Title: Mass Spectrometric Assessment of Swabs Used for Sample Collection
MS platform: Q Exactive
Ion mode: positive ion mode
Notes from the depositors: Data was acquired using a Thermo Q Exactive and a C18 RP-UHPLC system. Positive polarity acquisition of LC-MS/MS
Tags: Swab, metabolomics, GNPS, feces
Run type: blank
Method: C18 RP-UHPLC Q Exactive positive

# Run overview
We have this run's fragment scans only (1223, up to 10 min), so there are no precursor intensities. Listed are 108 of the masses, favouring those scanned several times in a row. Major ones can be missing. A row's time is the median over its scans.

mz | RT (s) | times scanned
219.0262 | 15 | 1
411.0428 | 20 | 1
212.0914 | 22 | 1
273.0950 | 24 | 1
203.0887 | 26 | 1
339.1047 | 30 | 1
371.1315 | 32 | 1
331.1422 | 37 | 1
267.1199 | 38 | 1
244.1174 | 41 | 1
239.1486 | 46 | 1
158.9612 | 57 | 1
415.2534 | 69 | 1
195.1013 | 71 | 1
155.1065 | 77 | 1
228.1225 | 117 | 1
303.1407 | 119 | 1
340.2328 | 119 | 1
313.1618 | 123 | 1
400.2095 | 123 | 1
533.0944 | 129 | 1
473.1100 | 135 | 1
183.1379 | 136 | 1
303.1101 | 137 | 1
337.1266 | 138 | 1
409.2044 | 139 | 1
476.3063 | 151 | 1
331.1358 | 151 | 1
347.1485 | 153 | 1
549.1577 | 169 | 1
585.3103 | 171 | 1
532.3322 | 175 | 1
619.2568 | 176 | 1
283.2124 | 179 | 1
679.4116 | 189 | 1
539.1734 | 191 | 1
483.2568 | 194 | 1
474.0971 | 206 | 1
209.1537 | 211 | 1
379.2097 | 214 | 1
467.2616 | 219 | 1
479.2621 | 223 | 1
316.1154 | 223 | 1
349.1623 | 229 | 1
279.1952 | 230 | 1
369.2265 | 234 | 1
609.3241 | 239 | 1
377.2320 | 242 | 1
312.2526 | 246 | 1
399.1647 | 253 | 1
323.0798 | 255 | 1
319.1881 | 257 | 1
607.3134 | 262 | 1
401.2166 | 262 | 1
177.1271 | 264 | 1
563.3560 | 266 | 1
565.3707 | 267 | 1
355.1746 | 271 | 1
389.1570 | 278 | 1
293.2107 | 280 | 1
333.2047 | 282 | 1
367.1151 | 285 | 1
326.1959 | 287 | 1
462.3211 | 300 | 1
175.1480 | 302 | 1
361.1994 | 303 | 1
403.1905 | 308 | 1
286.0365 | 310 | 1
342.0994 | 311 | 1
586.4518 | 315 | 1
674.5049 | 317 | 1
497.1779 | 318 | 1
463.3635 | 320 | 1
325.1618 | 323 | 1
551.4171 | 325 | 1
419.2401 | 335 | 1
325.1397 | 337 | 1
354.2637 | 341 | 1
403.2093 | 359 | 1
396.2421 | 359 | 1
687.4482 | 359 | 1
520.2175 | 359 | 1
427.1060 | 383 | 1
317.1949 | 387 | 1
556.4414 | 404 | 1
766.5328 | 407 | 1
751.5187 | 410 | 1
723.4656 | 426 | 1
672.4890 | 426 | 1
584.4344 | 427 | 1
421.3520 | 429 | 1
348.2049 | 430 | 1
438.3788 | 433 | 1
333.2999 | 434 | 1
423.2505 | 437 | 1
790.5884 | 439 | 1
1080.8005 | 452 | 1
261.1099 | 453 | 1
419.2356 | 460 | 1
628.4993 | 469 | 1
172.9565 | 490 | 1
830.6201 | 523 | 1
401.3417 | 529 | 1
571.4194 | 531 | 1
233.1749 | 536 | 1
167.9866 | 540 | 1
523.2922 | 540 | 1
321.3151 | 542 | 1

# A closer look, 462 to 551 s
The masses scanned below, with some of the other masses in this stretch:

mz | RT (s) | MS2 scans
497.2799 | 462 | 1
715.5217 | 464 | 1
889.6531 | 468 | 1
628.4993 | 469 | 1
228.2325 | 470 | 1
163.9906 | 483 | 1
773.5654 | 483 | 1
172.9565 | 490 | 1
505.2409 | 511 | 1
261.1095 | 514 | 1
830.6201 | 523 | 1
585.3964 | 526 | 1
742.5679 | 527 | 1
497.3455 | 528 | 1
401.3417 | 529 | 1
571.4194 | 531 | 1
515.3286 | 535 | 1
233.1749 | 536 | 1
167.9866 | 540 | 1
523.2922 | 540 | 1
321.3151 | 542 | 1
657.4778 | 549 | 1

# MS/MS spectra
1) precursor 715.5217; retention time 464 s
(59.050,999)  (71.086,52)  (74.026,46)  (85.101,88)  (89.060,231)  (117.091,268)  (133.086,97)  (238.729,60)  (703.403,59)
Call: Low-mass fragments fit 133.086 C6H13O3+, 117.091 C6H13O2+, 89.060 C4H9O2+, 85.101 C6H13+, 71.086 C5H11+, 59.050 C3H7O+. Commonly read as 89.060 (polyethylene glycol unit), though other structures fit. Formula candidates: C36H75O13+ 0.17.

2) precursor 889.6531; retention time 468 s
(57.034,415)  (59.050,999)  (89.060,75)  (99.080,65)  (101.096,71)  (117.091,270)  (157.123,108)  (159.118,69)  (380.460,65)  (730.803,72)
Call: Low-mass fragments fit 117.091 C6H13O2+, 101.096 C6H13O+, 99.080 C6H11O+, 89.060 C4H9O2+, 59.050 C3H7O+, 57.034 C3H5O+.

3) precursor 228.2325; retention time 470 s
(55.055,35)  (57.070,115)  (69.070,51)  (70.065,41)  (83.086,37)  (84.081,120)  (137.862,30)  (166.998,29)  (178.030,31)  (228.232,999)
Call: Ion formula probably C14H30NO+.
Peak formulas, by exact mass:
55.055 = C4H7+
57.070 = C4H9+
69.070 = C5H9+
70.065 = C4H8N+
83.086 = C6H11+
84.081 = C5H10N+
228.232 = C14H30NO+ (precursor)
Candidates for C14H29NO [M+H]+, with the chance of each:
Tetradecanamide, CCCCCCCCCCCCCC(N)=O (6%)
CCCCCCCC1CCC(O)C(C)N1C (in silico) (3%)
something else (91%)

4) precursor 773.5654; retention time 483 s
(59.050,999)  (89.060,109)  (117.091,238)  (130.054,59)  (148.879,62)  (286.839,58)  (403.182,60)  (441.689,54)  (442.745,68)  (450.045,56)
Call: Tentatively CC(O)COC(C)COC(C)COC(C)COC(C)COC(C)COC(C)COC(C)COC(C)COC(C)COC(C)COC(C)COC(C)CO or a related isomer (C39H80O14, [M+H]+). Likely class: Organooxygen compounds.
Peak formulas, by exact mass:
59.050 = C3H7O+
89.060 = C4H9O2+
117.091 = C6H13O2+
403.182 = C15H31O12+
Candidates for C39H80O14 [M+H]+, with the chance of each:
CC(O)COC(C)COC(C)COC(C)COC(C)COC(C)COC(C)COC(C)COC(C)COC(C)COC(C)COC(C)COC(C)CO (43%)
something else (57%)

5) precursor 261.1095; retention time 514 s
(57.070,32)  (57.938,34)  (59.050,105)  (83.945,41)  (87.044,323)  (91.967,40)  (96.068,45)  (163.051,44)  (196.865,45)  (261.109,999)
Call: Ion formula probably C13H18NaO4+.
Peak formulas, by exact mass:
57.070 = C4H9+
59.050 = C3H7O+
87.044 = C4H7O2+
261.109 = C13H18NaO4+ (precursor)

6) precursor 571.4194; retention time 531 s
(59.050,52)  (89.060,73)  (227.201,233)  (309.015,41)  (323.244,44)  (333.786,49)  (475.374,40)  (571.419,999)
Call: Ion formula probably C32H59O8+.
Peak formulas, by exact mass:
59.050 = C3H7O+
227.201 = C14H27O2+
323.244 = C16H35O6+
571.419 = C32H59O8+ (precursor)

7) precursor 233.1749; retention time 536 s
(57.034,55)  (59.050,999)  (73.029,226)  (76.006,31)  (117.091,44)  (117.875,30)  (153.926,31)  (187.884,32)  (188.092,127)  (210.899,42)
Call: Ion formula probably C12H25O4+.
Peak formulas, by exact mass:
57.034 = C3H5O+
59.050 = C3H7O+
73.029 = C3H5O2+
117.091 = C6H13O2+
Candidates for C12H26O5 [M+H-H2O]+, with the chance of each:
Tetrapropylene glycol, CC(O)COC(C)COC(C)COC(C)CO (11%)
something else (89%)

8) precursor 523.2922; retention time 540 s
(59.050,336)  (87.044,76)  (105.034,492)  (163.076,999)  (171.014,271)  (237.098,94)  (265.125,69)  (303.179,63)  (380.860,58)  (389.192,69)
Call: Low-mass fragments fit 87.044 C4H7O2+, 59.050 C3H7O+.

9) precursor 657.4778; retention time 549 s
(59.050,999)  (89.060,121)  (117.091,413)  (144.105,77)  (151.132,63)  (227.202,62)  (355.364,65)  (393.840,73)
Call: Tentatively PPG (11), CC(O)COC(C)COC(C)COC(C)COC(C)COC(C)COC(C)COC(C)COC(C)COC(C)COC(C)CO (C33H68O12, [M+H]+).
Peak formulas, by exact mass:
59.050 = C3H7O+
89.060 = C4H9O2+
117.091 = C6H13O2+
Candidates for C33H68O12 [M+H]+, with the chance of each:
PPG (11), CC(O)COC(C)COC(C)COC(C)COC(C)COC(C)COC(C)COC(C)COC(C)COC(C)COC(C)CO (65%)
something else (35%)

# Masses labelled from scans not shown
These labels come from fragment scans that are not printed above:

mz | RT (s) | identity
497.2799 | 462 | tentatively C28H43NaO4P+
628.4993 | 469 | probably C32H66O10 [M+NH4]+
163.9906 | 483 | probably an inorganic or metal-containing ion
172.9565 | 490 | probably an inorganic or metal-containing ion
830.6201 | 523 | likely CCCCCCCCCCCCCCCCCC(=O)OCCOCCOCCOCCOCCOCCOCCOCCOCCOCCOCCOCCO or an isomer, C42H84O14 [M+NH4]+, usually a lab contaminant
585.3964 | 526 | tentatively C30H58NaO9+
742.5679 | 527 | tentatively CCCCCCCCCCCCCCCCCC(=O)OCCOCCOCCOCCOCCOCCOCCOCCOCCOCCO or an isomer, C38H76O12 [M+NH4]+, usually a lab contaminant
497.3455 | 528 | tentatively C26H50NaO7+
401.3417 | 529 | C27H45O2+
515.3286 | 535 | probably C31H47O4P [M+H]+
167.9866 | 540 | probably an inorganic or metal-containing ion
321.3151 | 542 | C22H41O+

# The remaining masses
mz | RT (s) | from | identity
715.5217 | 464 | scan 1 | unassigned
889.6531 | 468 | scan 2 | unassigned
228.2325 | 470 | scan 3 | tentatively C14H30NO+
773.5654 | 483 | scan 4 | tentatively CC(O)COC(C)COC(C)COC(C)COC(C)COC(C)COC(C)COC(C)COC(C)COC(C)COC(C)COC(C)COC(C)CO or an isomer, C39H80O14 [M+H]+, usually a lab contaminant
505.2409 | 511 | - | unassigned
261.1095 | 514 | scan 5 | tentatively C13H18NaO4+
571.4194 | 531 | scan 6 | tentatively C32H59O8+
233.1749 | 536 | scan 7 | tentatively C12H25O4+
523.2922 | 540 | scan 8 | unassigned
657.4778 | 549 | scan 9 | tentatively PPG (11), C33H68O12 [M+H]+, usually a lab contaminant